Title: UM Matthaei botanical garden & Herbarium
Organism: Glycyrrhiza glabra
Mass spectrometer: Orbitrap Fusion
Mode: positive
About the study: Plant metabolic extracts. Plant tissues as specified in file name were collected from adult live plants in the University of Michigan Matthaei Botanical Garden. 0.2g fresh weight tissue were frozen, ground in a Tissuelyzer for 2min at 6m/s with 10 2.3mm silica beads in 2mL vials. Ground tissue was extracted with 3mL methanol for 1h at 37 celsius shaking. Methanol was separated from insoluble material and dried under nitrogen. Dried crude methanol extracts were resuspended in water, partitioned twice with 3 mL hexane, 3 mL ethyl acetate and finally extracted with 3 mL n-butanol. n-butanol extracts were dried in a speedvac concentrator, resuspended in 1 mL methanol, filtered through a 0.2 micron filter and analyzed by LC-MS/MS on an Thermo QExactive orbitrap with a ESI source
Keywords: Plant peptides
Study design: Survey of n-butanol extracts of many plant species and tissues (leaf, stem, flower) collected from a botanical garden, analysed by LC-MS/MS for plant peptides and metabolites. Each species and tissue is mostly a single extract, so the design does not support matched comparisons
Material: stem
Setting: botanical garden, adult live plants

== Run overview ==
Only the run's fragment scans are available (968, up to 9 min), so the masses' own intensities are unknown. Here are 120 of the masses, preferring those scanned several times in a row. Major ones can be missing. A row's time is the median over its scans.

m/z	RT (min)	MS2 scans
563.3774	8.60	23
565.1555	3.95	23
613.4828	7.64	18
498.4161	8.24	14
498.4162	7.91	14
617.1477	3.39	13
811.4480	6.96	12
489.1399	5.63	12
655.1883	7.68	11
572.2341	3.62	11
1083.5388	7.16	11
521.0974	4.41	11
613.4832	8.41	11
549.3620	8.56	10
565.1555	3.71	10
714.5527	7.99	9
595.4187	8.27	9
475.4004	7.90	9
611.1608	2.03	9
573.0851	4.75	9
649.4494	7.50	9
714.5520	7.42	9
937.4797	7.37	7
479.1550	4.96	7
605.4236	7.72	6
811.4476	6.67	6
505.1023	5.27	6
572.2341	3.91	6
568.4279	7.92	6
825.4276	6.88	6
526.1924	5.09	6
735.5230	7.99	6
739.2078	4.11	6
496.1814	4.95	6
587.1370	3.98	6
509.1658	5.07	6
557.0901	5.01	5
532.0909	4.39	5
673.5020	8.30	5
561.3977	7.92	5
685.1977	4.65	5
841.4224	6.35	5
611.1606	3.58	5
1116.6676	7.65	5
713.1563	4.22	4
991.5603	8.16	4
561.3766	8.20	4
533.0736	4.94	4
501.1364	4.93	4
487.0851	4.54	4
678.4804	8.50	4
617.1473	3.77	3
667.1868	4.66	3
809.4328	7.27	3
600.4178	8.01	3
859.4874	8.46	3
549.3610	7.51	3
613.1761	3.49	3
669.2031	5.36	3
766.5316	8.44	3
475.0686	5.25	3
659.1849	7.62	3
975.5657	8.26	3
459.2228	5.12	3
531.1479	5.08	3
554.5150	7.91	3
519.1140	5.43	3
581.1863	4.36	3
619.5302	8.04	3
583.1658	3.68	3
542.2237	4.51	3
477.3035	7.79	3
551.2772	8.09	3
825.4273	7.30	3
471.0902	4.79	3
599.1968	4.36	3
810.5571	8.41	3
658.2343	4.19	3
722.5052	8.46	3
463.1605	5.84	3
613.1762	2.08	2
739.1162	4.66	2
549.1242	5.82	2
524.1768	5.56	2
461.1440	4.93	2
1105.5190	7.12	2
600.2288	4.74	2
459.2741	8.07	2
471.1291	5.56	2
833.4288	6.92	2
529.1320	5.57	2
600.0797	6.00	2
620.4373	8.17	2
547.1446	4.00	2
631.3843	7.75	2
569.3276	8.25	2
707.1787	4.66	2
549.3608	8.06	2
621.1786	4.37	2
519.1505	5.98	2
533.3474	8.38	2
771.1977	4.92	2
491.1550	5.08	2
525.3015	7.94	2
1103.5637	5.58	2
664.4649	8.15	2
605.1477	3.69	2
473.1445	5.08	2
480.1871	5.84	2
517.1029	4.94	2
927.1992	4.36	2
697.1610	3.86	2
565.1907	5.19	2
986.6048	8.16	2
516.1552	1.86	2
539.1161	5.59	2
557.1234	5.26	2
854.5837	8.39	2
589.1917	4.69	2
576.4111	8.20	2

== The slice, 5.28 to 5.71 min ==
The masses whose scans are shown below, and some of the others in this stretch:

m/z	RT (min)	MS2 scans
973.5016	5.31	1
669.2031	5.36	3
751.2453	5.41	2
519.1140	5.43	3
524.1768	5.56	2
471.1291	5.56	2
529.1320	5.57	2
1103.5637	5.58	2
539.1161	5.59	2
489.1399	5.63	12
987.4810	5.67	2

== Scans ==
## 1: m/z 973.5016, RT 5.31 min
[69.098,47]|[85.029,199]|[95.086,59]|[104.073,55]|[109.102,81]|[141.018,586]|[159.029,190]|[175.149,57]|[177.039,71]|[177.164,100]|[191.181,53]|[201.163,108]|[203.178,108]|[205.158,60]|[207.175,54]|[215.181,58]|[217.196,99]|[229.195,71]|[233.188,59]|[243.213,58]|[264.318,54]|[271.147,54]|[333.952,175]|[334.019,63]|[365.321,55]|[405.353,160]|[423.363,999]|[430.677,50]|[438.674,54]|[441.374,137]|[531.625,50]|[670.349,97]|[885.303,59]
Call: Ion C48H77O20+, likely [M+H]+ of C48H76O20; structure open. Confidence 0.94.
Fragment ions:
- m/z 85.029 C4H5O2+
- m/z 95.086 C7H11+
- m/z 109.102 C8H13+
- m/z 141.018 C6H5O4+
- m/z 159.029 C6H7O5+
- m/z 177.039 C6H9O6+
- m/z 177.164 C13H21+
- m/z 201.163 C15H21+
- m/z 205.158 C14H21O+
- m/z 207.175 C14H23O+
- m/z 217.196 C16H25+
- m/z 229.195 C17H25+
- m/z 365.321 C27H41+
- m/z 405.353 C30H45+
- m/z 423.363 C30H47O+
- m/z 441.374 C30H49O2+

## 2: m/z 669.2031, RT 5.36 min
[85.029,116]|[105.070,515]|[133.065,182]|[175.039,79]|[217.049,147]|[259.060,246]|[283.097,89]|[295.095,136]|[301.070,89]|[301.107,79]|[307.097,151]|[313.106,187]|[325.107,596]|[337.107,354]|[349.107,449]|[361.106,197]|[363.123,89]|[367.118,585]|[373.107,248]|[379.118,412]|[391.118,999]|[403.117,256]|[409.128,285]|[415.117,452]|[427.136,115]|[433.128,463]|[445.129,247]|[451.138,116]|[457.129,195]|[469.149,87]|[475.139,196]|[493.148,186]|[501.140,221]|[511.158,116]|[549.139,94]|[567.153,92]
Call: Ion C30H37O17+, likely [M+H]+ of C30H36O17; structure open. Confidence 0.77.
Fragment ions:
- m/z 85.029 C4H5O2+
- m/z 105.070 C8H9+
- m/z 133.065 C9H9O+
- m/z 175.039 C10H7O3+
- m/z 217.049 C12H9O4+
- m/z 259.060 C14H11O5+
- m/z 283.097 C17H15O4+
- m/z 301.070 C16H13O6+
- m/z 301.107 C17H17O5+
- m/z 307.097 C19H15O4+
- m/z 313.106 C18H17O5+
- m/z 325.107 C19H17O5+
- m/z 337.107 C20H17O5+
- m/z 349.107 C21H17O5+
- m/z 361.106 C22H17O5+
- m/z 363.123 C22H19O5+
- m/z 367.118 C21H19O6+
- m/z 379.118 C22H19O6+
- m/z 409.128 C23H21O7+
- m/z 457.129 C27H21O7+
- m/z 469.149 C25H25O9+
- m/z 475.139 C27H23O8+
- m/z 493.148 C27H25O9+
- m/z 501.140 C25H25O11+
- m/z 511.158 C27H27O10+
- m/z 549.139 C29H25O11+
- m/z 567.153 C29H27O12+

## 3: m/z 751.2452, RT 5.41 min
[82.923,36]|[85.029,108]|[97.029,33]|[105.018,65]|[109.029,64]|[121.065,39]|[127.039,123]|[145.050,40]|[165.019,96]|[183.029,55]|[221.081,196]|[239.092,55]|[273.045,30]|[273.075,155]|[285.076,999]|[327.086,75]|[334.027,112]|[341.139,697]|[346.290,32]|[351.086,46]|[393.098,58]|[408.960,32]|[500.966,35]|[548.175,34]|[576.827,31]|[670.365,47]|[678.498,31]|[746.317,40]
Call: Best ion formula, uncertain: C35H43O18+. Confidence 0.51.
Fragment ions:
- m/z 85.029 C4H5O2+
- m/z 105.018 C3H5O4+
- m/z 109.029 C6H5O2+
- m/z 127.039 C6H7O3+
- m/z 145.050 C6H9O4+
- m/z 165.019 C8H5O4+
- m/z 183.029 C8H7O5+
- m/z 221.081 C12H13O4+
- m/z 239.092 C12H15O5+
- m/z 273.075 C15H13O5+
- m/z 285.076 C16H13O5+
- m/z 327.086 C18H15O6+
- m/z 341.139 C20H21O5+
- m/z 351.086 C20H15O6+
- m/z 393.098 C22H17O7+

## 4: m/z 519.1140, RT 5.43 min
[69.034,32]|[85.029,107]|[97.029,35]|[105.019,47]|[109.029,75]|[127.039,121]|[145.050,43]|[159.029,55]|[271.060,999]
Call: Ion formula C24H23O13+; adduct and structure open. Confidence 1.00.
Fragment ions:
- m/z 85.029 C4H5O2+
- m/z 105.019 C3H5O4+
- m/z 109.029 C6H5O2+
- m/z 127.039 C6H7O3+
- m/z 145.050 C6H9O4+
- m/z 159.029 C6H7O5+
- m/z 271.060 C15H11O5+

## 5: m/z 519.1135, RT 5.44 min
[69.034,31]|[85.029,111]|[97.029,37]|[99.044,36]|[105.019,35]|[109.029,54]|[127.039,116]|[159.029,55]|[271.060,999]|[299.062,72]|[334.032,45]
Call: Ion C24H23O13+, likely [M+H]+ of C24H22O13; structure open. Confidence 0.98.
Fragment ions:
- m/z 85.029 C4H5O2+
- m/z 109.029 C6H5O2+
- m/z 127.039 C6H7O3+
- m/z 159.029 C6H7O5+
- m/z 271.060 C15H11O5+
- m/z 299.062 C9H15O11+

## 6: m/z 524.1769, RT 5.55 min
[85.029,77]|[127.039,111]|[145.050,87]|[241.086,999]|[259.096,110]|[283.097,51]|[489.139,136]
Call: Ion C24H30NO12+, likely [M+NH4]+ of C24H26O12; structure open. Confidence 0.99.
Fragment ions:
- m/z 85.029 C4H5O2+
- m/z 127.039 C6H7O3+
- m/z 145.050 C6H9O4+
- m/z 241.086 C15H13O3+
- m/z 259.096 C15H15O4+
- m/z 283.097 C17H15O4+
- m/z 489.139 C24H25O11+

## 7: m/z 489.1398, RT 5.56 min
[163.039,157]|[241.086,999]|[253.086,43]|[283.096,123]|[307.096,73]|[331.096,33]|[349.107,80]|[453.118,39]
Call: Comes out with scan 6, and the two masses fit one molecule, C24H26O12, as [M+NH4]+ there and [M+H-H2O]+ here. So this ion is probably C24H25O11+.
Fragment ions:
- m/z 163.039 C9H7O3+
- m/z 241.086 C15H13O3+
- m/z 253.086 C16H13O3+
- m/z 283.096 C17H15O4+
- m/z 307.096 C19H15O4+
- m/z 349.107 C21H17O5+

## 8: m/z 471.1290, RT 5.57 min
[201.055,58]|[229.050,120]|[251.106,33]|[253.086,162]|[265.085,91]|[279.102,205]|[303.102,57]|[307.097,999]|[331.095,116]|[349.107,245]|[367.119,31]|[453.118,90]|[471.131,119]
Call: Best ion formula, uncertain: C24H23O10+. Confidence 0.62.
Fragment ions:
- m/z 201.055 C12H9O3+
- m/z 229.050 C13H9O4+
- m/z 253.086 C16H13O3+
- m/z 265.085 C17H13O3+
- m/z 279.102 C18H15O3+
- m/z 303.102 C20H15O3+
- m/z 307.097 C19H15O4+
- m/z 331.095 C21H15O4+
- m/z 349.107 C21H17O5+
- m/z 453.118 C24H21O9+
- m/z 471.131 C24H23O10+ (precursor)

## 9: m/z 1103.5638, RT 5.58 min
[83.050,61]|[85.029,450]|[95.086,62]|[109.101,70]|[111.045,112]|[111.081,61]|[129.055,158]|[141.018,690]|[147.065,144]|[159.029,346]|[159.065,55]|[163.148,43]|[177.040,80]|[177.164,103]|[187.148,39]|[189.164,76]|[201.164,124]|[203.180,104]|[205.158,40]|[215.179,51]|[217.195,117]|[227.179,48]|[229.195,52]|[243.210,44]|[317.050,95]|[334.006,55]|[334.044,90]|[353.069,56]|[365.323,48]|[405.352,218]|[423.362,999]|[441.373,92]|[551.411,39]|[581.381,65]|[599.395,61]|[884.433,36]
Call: [M+H]+ of C54H86O23; a weak lead is CC1OC(OC2C(OC3CCC4(C)C(CCC5(C)C4CC=C4C6CC(C)(C)CCC6(C(=O)OC6OC(CO)C(O)C(O)C6O)CCC45C)C3(C)C)OC(C(=O)O)C(O)C2OC2OC(CO)C(O)C(O)C2O)C(O)C(O)C1O or something close to it. Confidence 0.52.
Fragment ions:
- m/z 83.050 C5H7O+
- m/z 85.029 C4H5O2+
- m/z 95.086 C7H11+
- m/z 109.101 C8H13+
- m/z 111.045 C6H7O2+
- m/z 111.081 C7H11O+
- m/z 129.055 C6H9O3+
- m/z 141.018 C6H5O4+
- m/z 147.065 C6H11O4+
- m/z 159.029 C6H7O5+
- m/z 159.065 C7H11O4+
- m/z 163.148 C12H19+
- m/z 177.040 C6H9O6+
- m/z 177.164 C13H21+
- m/z 189.164 C14H21+
- m/z 201.164 C15H21+
- m/z 203.180 C15H23+
- m/z 215.179 C16H23+
- m/z 217.195 C16H25+
- m/z 227.179 C17H23+
- m/z 229.195 C17H25+
- m/z 243.210 C18H27+
- m/z 317.050 C12H13O10+
- m/z 405.352 C30H45+
- m/z 423.362 C30H47O+
- m/z 441.373 C30H49O2+

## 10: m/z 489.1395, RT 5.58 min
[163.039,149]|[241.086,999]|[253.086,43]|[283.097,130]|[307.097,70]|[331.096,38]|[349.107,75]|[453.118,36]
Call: Appears at about the same time as scan 6, and together they fit one molecule, C24H26O12, as [M+NH4]+ there and [M+H-H2O]+ here. The ion is then C24H25O11+.
Fragment ions:
- m/z 163.039 C9H7O3+
- m/z 241.086 C15H13O3+
- m/z 253.086 C16H13O3+
- m/z 283.097 C17H15O4+
- m/z 307.097 C19H15O4+
- m/z 349.107 C21H17O5+

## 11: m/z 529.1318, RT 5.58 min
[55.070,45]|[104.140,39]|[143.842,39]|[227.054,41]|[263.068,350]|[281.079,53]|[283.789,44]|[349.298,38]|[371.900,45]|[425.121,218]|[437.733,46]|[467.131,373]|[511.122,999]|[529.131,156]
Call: Comes out with scan 6, and the two masses fit one molecule, C24H26O12, as [M+NH4]+ there and [M+Na]+ here. That would make the ion C24H26NaO12+.
Fragment ions:
- m/z 227.054 C10H11O6+
- m/z 263.068 C15H12NaO3+
- m/z 281.079 C15H14NaO4+
- m/z 467.131 C23H24NaO9+
- m/z 511.122 C24H24NaO11+
- m/z 529.131 C24H26NaO12+ (precursor)

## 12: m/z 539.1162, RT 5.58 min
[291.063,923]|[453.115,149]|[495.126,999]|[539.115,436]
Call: [M+Na]+ of C25H24O12; a weak lead is 6'-Malonyl Ononin, COc1ccc(-c2coc3cc(OC4OC(COC(=O)CC(=O)O)C(O)C(O)C4O)ccc3c2=O)cc1 or something close to it. Confidence 0.63. Likely class: Isoflavonoids.
Fragment ions:
- m/z 291.063 C16H12NaO4+
- m/z 453.115 C22H22NaO9+
- m/z 495.126 C24H24NaO10+
- m/z 539.115 C25H24NaO12+ (precursor)

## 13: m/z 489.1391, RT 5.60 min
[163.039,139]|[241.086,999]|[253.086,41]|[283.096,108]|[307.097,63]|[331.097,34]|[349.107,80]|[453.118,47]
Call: Comes out with scan 6, and together they fit one molecule, C24H26O12, as [M+NH4]+ there and [M+H-H2O]+ here. The ion is then C24H25O11+.
Fragment ions:
- m/z 163.039 C9H7O3+
- m/z 241.086 C15H13O3+
- m/z 253.086 C16H13O3+
- m/z 283.096 C17H15O4+
- m/z 307.097 C19H15O4+
- m/z 349.107 C21H17O5+
- m/z 453.118 C24H21O9+

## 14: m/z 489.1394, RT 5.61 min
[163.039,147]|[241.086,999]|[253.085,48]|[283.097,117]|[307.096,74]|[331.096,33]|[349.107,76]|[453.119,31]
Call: Elutes with scan 6, and together they fit one molecule, C24H26O12, as [M+NH4]+ there and [M+H-H2O]+ here. The ion is then C24H25O11+.
Fragment ions:
- m/z 163.039 C9H7O3+
- m/z 241.086 C15H13O3+
- m/z 253.085 C16H13O3+
- m/z 283.097 C17H15O4+
- m/z 307.096 C19H15O4+
- m/z 349.107 C21H17O5+

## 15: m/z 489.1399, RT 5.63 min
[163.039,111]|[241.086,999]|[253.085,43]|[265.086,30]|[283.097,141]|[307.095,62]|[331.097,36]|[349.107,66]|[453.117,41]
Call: Comes out with scan 6, and the two masses fit one molecule, C24H26O12, as [M+NH4]+ there and [M+H-H2O]+ here. That would make the ion C24H25O11+.
Fragment ions:
- m/z 163.039 C9H7O3+
- m/z 241.086 C15H13O3+
- m/z 253.085 C16H13O3+
- m/z 283.097 C17H15O4+
- m/z 307.095 C19H15O4+
- m/z 349.107 C21H17O5+
- m/z 453.117 C24H21O9+

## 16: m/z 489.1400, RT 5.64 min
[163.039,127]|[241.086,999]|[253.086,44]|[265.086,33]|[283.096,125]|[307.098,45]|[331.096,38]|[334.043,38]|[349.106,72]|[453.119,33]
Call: Elutes with scan 6, and together they fit one molecule, C24H26O12, as [M+NH4]+ there and [M+H-H2O]+ here. The ion is then C24H25O11+.
Fragment ions:
- m/z 163.039 C9H7O3+
- m/z 241.086 C15H13O3+
- m/z 253.086 C16H13O3+
- m/z 283.096 C17H15O4+
- m/z 307.098 C19H15O4+
- m/z 349.106 C21H17O5+

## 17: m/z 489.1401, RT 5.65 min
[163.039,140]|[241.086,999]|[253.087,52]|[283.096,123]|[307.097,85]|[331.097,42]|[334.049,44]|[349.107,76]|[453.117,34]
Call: Appears at about the same time as scan 6, and together they fit one molecule, C24H26O12, as [M+NH4]+ there and [M+H-H2O]+ here. That would make the ion C24H25O11+.
Fragment ions:
- m/z 163.039 C9H7O3+
- m/z 241.086 C15H13O3+
- m/z 253.087 C16H13O3+
- m/z 283.096 C17H15O4+
- m/z 307.097 C19H15O4+
- m/z 331.097 C21H15O4+
- m/z 349.107 C21H17O5+

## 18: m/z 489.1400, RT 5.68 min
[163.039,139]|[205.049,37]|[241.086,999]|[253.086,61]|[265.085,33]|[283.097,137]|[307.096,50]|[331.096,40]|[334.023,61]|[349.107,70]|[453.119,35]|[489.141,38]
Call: Elutes with scan 6, and the two masses fit one molecule, C24H26O12, as [M+NH4]+ there and [M+H-H2O]+ here. So this ion is probably C24H25O11+.
Fragment ions:
- m/z 163.039 C9H7O3+
- m/z 241.086 C15H13O3+
- m/z 253.086 C16H13O3+
- m/z 283.097 C17H15O4+
- m/z 307.096 C19H15O4+
- m/z 331.096 C21H15O4+
- m/z 349.107 C21H17O5+
- m/z 489.141 C24H25O11+ (precursor)

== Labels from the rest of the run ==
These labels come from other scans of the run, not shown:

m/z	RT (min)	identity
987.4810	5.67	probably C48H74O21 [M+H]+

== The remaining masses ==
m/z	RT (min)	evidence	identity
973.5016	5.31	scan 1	probably C48H76O20 [M+H]+
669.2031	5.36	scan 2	probably C30H36O17 [M+H]+
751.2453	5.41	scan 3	tentatively C35H43O18+
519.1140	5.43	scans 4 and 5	probably C24H22O13 [M+H]+
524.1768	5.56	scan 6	probably C24H26O12 [M+NH4]+
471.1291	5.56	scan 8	tentatively C24H23O10+
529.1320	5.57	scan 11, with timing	probably [M+Na]+ of the molecule that gives 524.1768 (C24H26O12)
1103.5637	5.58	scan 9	tentatively CC1OC(OC2C(OC3CCC4(C)C(CCC5(C)C4CC=C4C6CC(C)(C)CCC6(C(=O)OC6OC(CO)C(O)C(O)C6O)CCC45C)C3(C)C)OC(C(=O)O)C(O)C2OC2OC(CO)C(O)C(O)C2O)C(O)C(O)C1O or an isomer, C54H86O23 [M+H]+
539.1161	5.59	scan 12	tentatively 6'-Malonyl Ononin or an isomer, C25H24O12 [M+Na]+
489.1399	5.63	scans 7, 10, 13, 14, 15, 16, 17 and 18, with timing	probably [M+H-H2O]+ of the molecule that gives 524.1768 (C24H26O12)

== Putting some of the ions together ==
- At 5.56 min, 3 masses probably come from one molecule, C24H26O12: 524.1768 [M+NH4]+, 529.1320 [M+Na]+ and 489.1399 [M+H-H2O]+.